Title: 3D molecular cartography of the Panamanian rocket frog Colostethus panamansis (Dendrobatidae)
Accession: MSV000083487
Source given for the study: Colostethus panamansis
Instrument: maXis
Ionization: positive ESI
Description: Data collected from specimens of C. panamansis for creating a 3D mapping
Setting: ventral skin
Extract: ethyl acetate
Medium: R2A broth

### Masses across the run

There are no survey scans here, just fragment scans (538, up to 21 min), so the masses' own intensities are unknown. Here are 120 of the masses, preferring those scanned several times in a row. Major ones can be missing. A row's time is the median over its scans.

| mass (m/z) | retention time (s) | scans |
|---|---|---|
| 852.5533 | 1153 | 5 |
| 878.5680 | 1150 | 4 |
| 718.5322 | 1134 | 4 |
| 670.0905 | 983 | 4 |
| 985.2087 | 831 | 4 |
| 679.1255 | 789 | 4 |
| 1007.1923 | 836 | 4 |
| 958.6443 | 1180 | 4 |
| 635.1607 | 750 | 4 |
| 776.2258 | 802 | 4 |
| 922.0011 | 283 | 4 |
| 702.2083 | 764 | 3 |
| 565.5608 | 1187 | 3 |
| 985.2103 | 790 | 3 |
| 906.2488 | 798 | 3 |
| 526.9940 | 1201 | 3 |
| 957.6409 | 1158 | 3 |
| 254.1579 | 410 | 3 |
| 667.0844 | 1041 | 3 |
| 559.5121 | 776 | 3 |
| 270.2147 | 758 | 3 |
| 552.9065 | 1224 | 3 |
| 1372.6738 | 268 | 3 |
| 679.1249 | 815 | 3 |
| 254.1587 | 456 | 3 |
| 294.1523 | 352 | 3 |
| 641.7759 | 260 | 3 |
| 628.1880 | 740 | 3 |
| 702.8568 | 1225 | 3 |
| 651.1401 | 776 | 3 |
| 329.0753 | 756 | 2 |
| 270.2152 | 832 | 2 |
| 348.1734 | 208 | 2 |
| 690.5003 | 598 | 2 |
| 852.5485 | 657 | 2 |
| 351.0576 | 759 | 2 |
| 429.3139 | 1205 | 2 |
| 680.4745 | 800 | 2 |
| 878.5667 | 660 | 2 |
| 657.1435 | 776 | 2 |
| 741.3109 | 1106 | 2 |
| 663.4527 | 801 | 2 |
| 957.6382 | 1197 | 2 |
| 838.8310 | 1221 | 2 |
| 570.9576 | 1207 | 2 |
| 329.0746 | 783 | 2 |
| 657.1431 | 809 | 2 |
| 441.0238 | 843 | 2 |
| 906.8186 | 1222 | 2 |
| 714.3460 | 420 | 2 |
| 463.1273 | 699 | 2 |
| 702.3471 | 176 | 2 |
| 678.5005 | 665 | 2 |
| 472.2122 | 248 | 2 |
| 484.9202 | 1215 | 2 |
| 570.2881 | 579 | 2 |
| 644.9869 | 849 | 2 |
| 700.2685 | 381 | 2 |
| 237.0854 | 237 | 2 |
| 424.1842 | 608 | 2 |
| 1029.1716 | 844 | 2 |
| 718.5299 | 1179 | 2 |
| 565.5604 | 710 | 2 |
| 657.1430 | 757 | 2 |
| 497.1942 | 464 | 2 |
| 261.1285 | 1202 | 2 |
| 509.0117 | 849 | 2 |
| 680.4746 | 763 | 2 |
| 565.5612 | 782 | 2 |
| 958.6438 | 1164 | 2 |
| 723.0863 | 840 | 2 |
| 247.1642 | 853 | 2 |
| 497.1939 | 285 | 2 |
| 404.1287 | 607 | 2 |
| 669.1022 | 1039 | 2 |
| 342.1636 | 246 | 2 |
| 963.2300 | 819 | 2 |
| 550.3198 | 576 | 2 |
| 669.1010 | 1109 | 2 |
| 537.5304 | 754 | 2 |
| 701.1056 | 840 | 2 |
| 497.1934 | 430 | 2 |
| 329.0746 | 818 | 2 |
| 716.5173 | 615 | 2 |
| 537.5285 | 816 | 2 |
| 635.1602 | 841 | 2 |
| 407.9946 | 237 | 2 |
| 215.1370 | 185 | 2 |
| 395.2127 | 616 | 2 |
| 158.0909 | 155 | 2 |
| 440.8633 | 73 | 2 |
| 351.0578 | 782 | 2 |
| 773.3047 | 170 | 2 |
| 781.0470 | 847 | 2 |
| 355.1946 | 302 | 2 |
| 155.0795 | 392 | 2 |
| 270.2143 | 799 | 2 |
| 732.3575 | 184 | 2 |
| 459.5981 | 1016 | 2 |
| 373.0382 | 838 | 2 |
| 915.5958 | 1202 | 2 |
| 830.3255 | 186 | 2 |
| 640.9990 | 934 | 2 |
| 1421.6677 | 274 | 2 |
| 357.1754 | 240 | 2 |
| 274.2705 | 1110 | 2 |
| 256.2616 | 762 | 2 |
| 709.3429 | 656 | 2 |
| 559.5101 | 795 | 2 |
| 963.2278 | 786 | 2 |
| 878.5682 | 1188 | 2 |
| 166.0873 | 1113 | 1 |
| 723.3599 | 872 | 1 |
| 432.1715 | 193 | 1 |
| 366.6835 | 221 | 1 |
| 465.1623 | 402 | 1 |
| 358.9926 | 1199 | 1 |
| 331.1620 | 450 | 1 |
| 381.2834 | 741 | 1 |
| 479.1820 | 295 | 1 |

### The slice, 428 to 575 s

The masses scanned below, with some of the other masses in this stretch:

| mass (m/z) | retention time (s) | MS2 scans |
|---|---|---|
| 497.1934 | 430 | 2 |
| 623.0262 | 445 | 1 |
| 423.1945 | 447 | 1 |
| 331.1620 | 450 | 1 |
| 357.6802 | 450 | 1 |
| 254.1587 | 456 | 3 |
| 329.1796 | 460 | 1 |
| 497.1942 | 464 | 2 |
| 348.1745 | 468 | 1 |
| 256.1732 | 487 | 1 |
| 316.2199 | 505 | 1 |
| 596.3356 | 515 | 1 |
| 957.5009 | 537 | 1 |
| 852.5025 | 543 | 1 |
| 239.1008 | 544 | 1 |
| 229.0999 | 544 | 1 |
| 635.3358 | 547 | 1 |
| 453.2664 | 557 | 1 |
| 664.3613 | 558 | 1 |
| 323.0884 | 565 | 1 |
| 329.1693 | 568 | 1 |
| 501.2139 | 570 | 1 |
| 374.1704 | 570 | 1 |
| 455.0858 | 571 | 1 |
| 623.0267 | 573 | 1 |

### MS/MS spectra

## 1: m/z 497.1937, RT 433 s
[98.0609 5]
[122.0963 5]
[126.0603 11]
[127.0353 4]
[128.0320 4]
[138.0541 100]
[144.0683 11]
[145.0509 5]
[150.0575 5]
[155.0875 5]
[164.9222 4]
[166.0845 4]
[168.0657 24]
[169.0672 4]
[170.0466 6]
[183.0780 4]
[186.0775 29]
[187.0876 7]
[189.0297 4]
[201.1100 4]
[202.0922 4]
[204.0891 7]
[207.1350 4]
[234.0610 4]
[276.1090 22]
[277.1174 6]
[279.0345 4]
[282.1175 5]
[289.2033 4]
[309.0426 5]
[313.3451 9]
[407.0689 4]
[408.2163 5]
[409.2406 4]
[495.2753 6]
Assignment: [M+H]+ of C19H32N2O13; a weak lead is (NAG)(NAM)-None, CC(=O)NC1C(OC2C(CO)OC(O)C(NC(C)=O)C2OC(C)C(=O)O)OC(CO)C(O)C1O or something close to it. (p = 0.56). Class: Organooxygen compounds.
Peak assignments:
- 282.1175 C10H20NO8+
- 276.1090 C11H18NO7+
- 234.0610 C8H12NO7+
- 207.1350 C8H19N2O4+
- 201.1100 C10H17O4+
- 187.0876 C11H11N2O+
- 186.0775 C8H12NO4+
- 183.0780 C8H11N2O3+
- 170.0466 C7H8NO4+
- 168.0657 C8H10NO3+
- 155.0875 C12H11+
- 145.0509 C6H9O4+
- 138.0541 C7H8NO2+
- 122.0963 C8H12N+
- 98.0609 C5H8NO+
Possible structures for C19H32N2O13 [M+H]+ (probability):
- (NAG)(NAM)-None, CC(=O)NC1C(OC2C(CO)OC(O)C(NC(C)=O)C2OC(C)C(=O)O)OC(CO)C(O)C1O: 0.32
- beta-MurNAc-(1->4)-GlcpNAc, CC(=O)NC1C(O)OC(CO)C(OC2OC(CO)C(O)C(OC(C)C(=O)O)C2NC(C)=O)C1O: 0.13
- something else: 0.55

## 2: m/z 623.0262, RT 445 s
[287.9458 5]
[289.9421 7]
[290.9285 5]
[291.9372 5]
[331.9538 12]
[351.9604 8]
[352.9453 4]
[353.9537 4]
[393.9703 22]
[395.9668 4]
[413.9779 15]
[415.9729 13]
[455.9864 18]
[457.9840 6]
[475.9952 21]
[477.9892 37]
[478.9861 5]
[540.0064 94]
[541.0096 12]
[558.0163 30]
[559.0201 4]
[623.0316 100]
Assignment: Likely inorganic or metal-containing ion. (p = 0.80)

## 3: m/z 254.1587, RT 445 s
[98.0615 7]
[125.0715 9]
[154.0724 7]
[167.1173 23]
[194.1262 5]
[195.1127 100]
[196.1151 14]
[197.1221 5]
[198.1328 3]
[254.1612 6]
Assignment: Ion formula probably C11H20N5O2+. A better scan would help confirm this. (p = 0.53).
Peak assignments:
- 254.1612 precursor
- 195.1127 C10H15N2O2+ (CH5N3 lost)
- 167.1173 C9H15N2O+ (C2H5N3O lost)
- 154.0724 C5H8N5O+
- 125.0715 C6H9N2O+
- 98.0615 C5H8NO+
Possible structures for C11H19N5O2 [M+H]+ (probability):
- Verpacamide A, NC(N)=NCCCC1NC(=O)C2CCCN2C1=O: 0.28
- something else: 0.72

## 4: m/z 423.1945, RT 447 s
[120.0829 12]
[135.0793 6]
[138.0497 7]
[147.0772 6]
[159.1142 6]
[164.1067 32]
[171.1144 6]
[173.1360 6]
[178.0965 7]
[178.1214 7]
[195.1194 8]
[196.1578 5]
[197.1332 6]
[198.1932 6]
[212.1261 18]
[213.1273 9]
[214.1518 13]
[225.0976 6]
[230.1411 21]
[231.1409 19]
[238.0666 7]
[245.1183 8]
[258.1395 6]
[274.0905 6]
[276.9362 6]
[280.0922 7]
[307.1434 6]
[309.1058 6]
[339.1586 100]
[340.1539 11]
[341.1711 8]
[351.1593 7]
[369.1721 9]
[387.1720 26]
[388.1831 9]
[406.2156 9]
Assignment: Mass differences fit 2 H2O to 387.1720. Formula candidates: C21H31N2O5S+, score 0.09. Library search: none.

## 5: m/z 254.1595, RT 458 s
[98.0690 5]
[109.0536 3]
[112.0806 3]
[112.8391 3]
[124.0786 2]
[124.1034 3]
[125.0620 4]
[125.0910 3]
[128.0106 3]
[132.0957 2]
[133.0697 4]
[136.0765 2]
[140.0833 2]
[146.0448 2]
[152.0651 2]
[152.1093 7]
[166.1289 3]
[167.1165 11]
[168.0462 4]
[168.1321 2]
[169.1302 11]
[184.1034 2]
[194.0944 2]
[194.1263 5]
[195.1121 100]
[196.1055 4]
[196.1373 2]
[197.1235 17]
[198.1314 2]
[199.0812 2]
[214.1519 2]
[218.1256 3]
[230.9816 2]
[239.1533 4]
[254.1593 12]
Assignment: [M+H]+ of C11H19N5O2; a weak lead is Verpacamide A, NC(N)=NCCCC1NC(=O)C2CCCN2C1=O or something close to it. A better scan would help confirm this. (p = 0.56).
Peak assignments:
- 254.1593 precursor
- 195.1121 C10H15N2O2+ (CH5N3 lost)

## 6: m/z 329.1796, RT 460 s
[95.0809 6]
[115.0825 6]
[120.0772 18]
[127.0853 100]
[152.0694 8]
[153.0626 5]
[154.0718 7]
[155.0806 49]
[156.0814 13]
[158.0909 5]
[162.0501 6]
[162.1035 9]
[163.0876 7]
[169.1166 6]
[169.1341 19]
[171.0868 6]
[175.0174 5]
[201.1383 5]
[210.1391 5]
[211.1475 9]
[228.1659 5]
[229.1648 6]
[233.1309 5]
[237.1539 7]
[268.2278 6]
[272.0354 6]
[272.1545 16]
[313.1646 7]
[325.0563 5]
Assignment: Likely formula C14H24N4O5 ([M+H]+, ion C14H25N4O5+). A better scan would help confirm this. (p = 0.79).
Peak assignments:
- 237.1539 C8H21N4O4+ (C6H4O lost)
- 233.1309 C13H17N2O2+
- 229.1648 C10H21N4O2+
- 201.1383 C13H17N2+
- 171.0868 C6H11N4O2+
- 169.1341 C9H17N2O+
- 163.0876 C9H11N2O+
- 162.1035 C9H12N3+
- 162.0501 C4H8N3O4+
- 158.0909 C6H12N3O2+
- 155.0806 C7H11N2O2+
- 154.0718 C4H12NO5+
- 127.0853 C6H11N2O+
- 120.0772 C3H10N3O2+
Possible structures for C14H24N4O5 [M+H]+ (probability):
- CC(C)C(NC(=O)C1CCCN1C(=O)CN)C(=O)NCC(=O)O (in silico): 0.12
- something else: 0.88

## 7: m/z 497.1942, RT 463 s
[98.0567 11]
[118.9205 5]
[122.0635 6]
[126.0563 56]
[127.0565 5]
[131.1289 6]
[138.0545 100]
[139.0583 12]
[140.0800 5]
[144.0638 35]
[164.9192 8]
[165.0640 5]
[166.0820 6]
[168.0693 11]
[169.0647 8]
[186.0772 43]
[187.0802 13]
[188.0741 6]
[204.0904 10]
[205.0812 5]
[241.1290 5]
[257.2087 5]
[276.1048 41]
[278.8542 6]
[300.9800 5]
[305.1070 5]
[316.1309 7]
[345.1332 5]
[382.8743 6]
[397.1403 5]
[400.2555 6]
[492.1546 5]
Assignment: [M+H]+ of C19H32N2O13; probably (NAG)(NAM)-None, CC(=O)NC1C(OC2C(CO)OC(O)C(NC(C)=O)C2OC(C)C(=O)O)OC(CO)C(O)C1O or a near isomer. (p = 0.72).
Peak assignments:
- 345.1332 C14H21N2O8+
- 305.1070 C9H21O11+
- 300.9800 C5H5N2O13+
- 276.1048 C11H18NO7+
- 257.2087 C15H29O3+
- 241.1290 C9H21O7+
- 205.0812 C7H13N2O5+
- 186.0772 C8H12NO4+
- 169.0647 C12H9O+
- 144.0638 C6H10NO3+
- 138.0545 C7H8NO2+
- 126.0563 C6H8NO2+
Possible structures for C19H32N2O13 [M+H]+ (probability):
- (NAG)(NAM)-None, CC(=O)NC1C(OC2C(CO)OC(O)C(NC(C)=O)C2OC(C)C(=O)O)OC(CO)C(O)C1O: 0.11
- beta-MurNAc-(1->4)-GlcpNAc, CC(=O)NC1C(O)OC(CO)C(OC2OC(CO)C(O)C(OC(C)C(=O)O)C2NC(C)=O)C1O: 0.11
- something else: 0.78

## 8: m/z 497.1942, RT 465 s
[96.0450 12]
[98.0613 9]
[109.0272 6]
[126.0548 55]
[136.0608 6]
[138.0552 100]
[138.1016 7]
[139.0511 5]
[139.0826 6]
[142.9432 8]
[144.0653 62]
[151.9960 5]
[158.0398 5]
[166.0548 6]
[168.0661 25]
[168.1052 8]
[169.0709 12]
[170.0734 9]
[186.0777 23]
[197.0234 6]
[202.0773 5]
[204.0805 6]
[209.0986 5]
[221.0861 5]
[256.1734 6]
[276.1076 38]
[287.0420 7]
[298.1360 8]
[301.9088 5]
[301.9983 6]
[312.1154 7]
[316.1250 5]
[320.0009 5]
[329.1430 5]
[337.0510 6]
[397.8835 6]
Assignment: Likely formula C19H32N2O13 ([M+H]+, ion C19H33N2O13+). (p = 0.76). Class: Organooxygen compounds.
Peak assignments:
- 337.0510 C10H13N2O11+
- 329.1430 C12H25O10+
- 316.1250 C10H22NO10+
- 301.9983 C6H8NO13+
- 276.1076 C11H18NO7+
- 209.0986 C15H13O+
- 204.0805 C15H10N+
- 186.0777 C8H12NO4+
- 168.0661 C8H10NO3+
- 144.0653 C6H10NO3+
- 139.0511 C6H7N2O2+
- 138.0552 C7H8NO2+
- 136.0608 C4H10NO4+
- 126.0548 C6H8NO2+
- 109.0272 C6H5O2+
- 98.0613 C5H8NO+
- 96.0450 C5H6NO+
Possible structures for C19H32N2O13 [M+H]+ (probability):
- beta-MurNAc-(1->4)-GlcpNAc, CC(=O)NC1C(O)OC(CO)C(OC2OC(CO)C(O)C(OC(C)C(=O)O)C2NC(C)=O)C1O: 0.21
- (NAG)(NAM)-None, CC(=O)NC1C(OC2C(CO)OC(O)C(NC(C)=O)C2OC(C)C(=O)O)OC(CO)C(O)C1O: 0.12
- CC(=O)NC1C(OC(=O)C(C)OC2C(O)C(CO)OC(O)C2NC(C)=O)OC(CO)C(O)C1O: 0.04
- something else: 0.63

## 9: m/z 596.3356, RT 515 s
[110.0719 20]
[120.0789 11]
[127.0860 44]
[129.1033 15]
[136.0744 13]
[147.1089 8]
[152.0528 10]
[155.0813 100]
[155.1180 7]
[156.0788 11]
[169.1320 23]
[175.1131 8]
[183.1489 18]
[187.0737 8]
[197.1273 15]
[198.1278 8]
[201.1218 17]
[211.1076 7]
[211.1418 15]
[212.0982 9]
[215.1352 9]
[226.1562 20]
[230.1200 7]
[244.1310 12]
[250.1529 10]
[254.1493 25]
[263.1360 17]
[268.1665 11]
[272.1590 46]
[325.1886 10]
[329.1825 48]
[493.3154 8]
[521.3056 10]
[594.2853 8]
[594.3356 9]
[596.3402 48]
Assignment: Ion formula probably C27H46N7O8+. (p = 0.59).
Peak assignments:
- 521.3056 C25H41N6O6+ (C2H5NO2 lost)
- 493.3154 C24H41N6O5+
- 254.1493 C12H20N3O3+
- 226.1562 C11H20N3O2+
- 211.1076 C10H15N2O3+
- 198.1278 C14H16N+
- 197.1273 C10H17N2O2+
- 183.1489 C10H19N2O+
- 175.1131 C12H15O+
- 155.1180 C8H15N2O+
- 155.0813 C7H11N2O2+
- 129.1033 C6H13N2O+
- 127.0860 C6H11N2O+
- 110.0719 C5H8N3+

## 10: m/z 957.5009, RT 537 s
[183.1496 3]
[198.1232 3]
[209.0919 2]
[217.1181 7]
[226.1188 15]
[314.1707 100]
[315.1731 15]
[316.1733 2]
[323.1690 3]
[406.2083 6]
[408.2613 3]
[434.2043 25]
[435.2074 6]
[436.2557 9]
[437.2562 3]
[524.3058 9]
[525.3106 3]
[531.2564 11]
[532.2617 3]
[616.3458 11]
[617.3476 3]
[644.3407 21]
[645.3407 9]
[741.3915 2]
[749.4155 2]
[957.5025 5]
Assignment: Likely formula C45H68N10O13 ([M+H]+, ion C45H69N10O13+). (p = 0.74).
Peak assignments:
- 957.5025 precursor
- 226.1188 C10H16N3O3+

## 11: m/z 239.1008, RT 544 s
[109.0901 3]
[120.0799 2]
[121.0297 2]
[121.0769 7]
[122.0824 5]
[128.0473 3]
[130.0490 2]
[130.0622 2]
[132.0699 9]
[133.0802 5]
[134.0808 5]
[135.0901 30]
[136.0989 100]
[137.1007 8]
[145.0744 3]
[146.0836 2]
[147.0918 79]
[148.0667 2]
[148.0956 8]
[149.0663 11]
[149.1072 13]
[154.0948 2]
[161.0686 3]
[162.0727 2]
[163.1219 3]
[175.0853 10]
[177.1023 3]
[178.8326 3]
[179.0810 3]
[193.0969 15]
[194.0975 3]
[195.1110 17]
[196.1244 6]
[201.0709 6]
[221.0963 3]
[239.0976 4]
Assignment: Likely formula C11H14N2O4 ([M+H]+, ion C11H15N2O4+). (p = 0.82).
Peak assignments:
- 195.1110 C10H15N2O2+ (CO2 lost)
- 193.0969 C10H13N2O2+ (CH2O2 lost)
- 175.0853 C10H11N2O+ (CH2O2 + H2O lost)
- 149.1072 C9H13N2+ (C2H2O4 lost)
- 147.0918 C9H11N2+ (C2H4O4 lost)
- 135.0901 C8H11N2+
- 134.0808 C5H12NO3+
- 121.0769 C7H9N2+

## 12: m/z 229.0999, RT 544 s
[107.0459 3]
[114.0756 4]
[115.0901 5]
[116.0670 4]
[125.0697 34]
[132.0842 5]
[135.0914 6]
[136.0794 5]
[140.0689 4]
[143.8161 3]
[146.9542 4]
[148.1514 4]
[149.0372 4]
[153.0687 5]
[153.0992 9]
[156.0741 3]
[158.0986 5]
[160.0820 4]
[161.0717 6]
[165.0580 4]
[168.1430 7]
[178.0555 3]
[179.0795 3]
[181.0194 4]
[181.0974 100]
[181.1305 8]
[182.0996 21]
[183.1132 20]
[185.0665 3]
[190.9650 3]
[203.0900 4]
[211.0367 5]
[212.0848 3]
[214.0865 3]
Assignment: Ion formula probably C10H17N2O2S+. (p = 0.58).
Peak assignments:
- 183.1132 C9H15N2O2+ (CH2S lost)
- 181.0974 C9H13N2O2+ (CH4S lost)
- 161.0717 C9H9N2O+
- 158.0986 C8H16NS+ (C2HNO2 lost)
- 153.0687 C4H13N2O2S+ (C6H4 lost)
- 136.0794 C5H14NOS+ (C5H3NO lost)
- 135.0914 C8H11N2+ (C2H6O2S lost)
- 132.0842 C6H14NS+ (C4H3NO2 lost)
- 125.0697 C6H9N2O+
Possible structures for C10H16N2O2S [M+H]+ (probability):
- cyclo(methionylpropyl), CSCCC1NC(=O)C2CCCN2C1=O: 0.38
- something else: 0.62

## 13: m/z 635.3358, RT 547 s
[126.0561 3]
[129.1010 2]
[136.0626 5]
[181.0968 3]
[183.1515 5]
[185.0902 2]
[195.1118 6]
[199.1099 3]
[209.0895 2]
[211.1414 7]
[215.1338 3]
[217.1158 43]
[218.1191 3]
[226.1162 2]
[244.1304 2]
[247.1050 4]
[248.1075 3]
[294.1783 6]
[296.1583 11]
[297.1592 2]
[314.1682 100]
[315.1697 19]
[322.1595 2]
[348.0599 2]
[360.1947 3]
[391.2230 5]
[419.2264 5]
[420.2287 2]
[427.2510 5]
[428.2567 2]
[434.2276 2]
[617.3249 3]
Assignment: Likely formula C30H46N6O9 ([M+H]+, ion C30H47N6O9+). (p = 0.90).
Peak assignments:
- 211.1414 C6H19N4O4+
- 195.1118 C10H15N2O2+
- 136.0626 C5H6N5+
Possible structures for C30H46N6O9 [M+H]+ (probability):
- CC(C)CC(NC(=O)C1CCCN1C(=O)C1CCC(=O)N1)C(=O)N1CCCC1C(=O)N1CCCC1C(=O)NC(C(=O)O)C(C)O (in silico): 0.13
- CCC(C)C(NC(=O)C1CCCN1C(=O)C1CCC(=O)N1)C(=O)N1CCCC1C(=O)N1CCCC1C(=O)NC(C(=O)O)C(C)O (in silico): 0.03
- something else: 0.84

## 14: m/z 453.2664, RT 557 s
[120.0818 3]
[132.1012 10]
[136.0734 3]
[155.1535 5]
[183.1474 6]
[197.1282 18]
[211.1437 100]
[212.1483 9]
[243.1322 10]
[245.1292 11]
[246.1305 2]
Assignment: Ion formula probably C22H37N4O6+. (p = 0.68).
Peak assignments:
- 245.1292 C14H17N2O2+
- 211.1437 C11H19N2O2+
- 197.1282 C10H17N2O2+
- 183.1474 C10H19N2O+
- 155.1535 C9H19N2+
- 132.1012 C6H14NO2+

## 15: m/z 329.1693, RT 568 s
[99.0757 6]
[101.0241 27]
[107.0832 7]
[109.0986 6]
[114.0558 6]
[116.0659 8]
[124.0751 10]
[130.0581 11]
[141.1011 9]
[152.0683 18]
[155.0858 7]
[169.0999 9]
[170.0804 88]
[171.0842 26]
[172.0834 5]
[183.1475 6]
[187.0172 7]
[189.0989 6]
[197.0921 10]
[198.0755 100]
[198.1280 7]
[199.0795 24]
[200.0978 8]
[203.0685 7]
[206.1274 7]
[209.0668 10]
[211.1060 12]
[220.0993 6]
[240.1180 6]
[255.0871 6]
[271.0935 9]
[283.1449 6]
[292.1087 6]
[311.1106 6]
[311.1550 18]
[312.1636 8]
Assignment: By mass alone: 114.0558 C5H8NO2+. No formula scored well. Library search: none.

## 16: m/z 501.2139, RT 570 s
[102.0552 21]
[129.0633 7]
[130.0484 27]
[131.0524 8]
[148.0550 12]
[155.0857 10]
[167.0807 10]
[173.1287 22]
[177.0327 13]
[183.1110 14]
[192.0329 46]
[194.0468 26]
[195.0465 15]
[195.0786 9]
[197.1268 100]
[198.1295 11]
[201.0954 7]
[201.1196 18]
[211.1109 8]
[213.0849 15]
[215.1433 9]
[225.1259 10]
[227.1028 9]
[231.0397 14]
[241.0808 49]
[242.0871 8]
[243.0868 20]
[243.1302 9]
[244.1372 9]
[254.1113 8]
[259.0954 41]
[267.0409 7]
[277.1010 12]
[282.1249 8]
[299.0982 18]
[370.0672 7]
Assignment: Likely formula C21H32N4O10 ([M+H]+, ion C21H33N4O10+). A better scan would help confirm this. (p = 0.73).
Peak assignments:
- 243.1302 C6H19N4O6+
- 231.0397 C11H7N2O4+
- 227.1028 C10H15N2O4+
- 215.1433 C15H19O+
- 211.1109 C15H15O+
- 197.1268 C10H17N2O2+
- 183.1110 C9H15N2O2+
- 173.1287 C8H17N2O2+
- 167.0807 C8H11N2O2+
- 155.0857 C12H11+
- 102.0552 C4H8NO2+
Possible structures for C21H32N4O10 [M+H]+ (probability):
- CC(C)CC(NC(=O)C1CCC(=O)N1)C(=O)NC(CCC(=O)O)C(=O)NC(CCC(=O)O)C(=O)O (in silico): 0.06
- CCC(C)C(NC(=O)C1CCC(=O)N1)C(=O)NC(CCC(=O)O)C(=O)NC(CCC(=O)O)C(=O)O (in silico): 0.05
- something else: 0.89

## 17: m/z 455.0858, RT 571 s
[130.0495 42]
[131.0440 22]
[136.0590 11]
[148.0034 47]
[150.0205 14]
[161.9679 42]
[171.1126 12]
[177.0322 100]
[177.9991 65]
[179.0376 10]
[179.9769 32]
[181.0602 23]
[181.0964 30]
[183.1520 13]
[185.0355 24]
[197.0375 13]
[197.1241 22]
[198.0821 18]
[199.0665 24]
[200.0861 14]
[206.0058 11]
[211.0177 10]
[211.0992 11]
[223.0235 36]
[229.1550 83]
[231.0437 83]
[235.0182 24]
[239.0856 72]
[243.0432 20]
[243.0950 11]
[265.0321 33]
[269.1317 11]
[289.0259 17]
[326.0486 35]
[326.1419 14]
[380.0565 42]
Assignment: Mass differences fit C2H5NO2 to 380.0565. Formula candidates: C17H19N4O9S+, score 0.20. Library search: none.

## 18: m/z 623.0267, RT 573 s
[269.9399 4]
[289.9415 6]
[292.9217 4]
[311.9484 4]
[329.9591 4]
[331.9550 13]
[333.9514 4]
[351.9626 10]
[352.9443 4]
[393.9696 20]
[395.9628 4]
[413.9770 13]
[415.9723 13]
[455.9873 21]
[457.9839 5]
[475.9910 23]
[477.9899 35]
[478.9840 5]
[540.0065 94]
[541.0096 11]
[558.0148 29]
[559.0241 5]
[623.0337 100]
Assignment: Likely inorganic or metal-containing ion. (p = 0.80)

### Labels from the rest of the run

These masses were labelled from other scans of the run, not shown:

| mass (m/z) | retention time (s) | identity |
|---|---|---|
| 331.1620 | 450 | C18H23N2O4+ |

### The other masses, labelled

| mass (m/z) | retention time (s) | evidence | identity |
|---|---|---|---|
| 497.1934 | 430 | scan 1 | tentatively (NAG)(NAM)-None or an isomer, C19H32N2O13 [M+H]+ |
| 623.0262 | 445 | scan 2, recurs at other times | probably an inorganic or metal-containing ion (perhaps background, or a peak's tail) |
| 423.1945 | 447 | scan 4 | unassigned |
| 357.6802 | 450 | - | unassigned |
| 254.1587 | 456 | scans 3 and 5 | tentatively Verpacamide A or an isomer, C11H19N5O2 [M+H]+ |
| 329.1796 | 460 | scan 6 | probably C14H24N4O5 [M+H]+ |
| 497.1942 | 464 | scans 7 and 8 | likely (NAG)(NAM)-None or an isomer, C19H32N2O13 [M+H]+ |
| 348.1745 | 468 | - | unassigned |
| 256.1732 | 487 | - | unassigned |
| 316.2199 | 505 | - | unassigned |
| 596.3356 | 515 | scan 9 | tentatively C27H46N7O8+ |
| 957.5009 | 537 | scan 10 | probably C45H68N10O13 [M+H]+ |
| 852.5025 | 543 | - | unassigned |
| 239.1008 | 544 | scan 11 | probably C11H14N2O4 [M+H]+ |
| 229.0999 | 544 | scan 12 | tentatively C10H17N2O2S+ |
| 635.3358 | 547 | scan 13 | probably C30H46N6O9 [M+H]+ |
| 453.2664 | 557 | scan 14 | tentatively C22H37N4O6+ |
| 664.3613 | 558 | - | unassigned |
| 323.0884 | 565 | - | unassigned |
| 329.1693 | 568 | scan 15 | unassigned |
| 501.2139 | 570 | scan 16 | probably C21H32N4O10 [M+H]+ |
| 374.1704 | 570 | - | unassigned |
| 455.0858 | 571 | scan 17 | unassigned |
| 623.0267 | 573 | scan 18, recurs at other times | probably an inorganic or metal-containing ion (perhaps background, or a peak's tail) |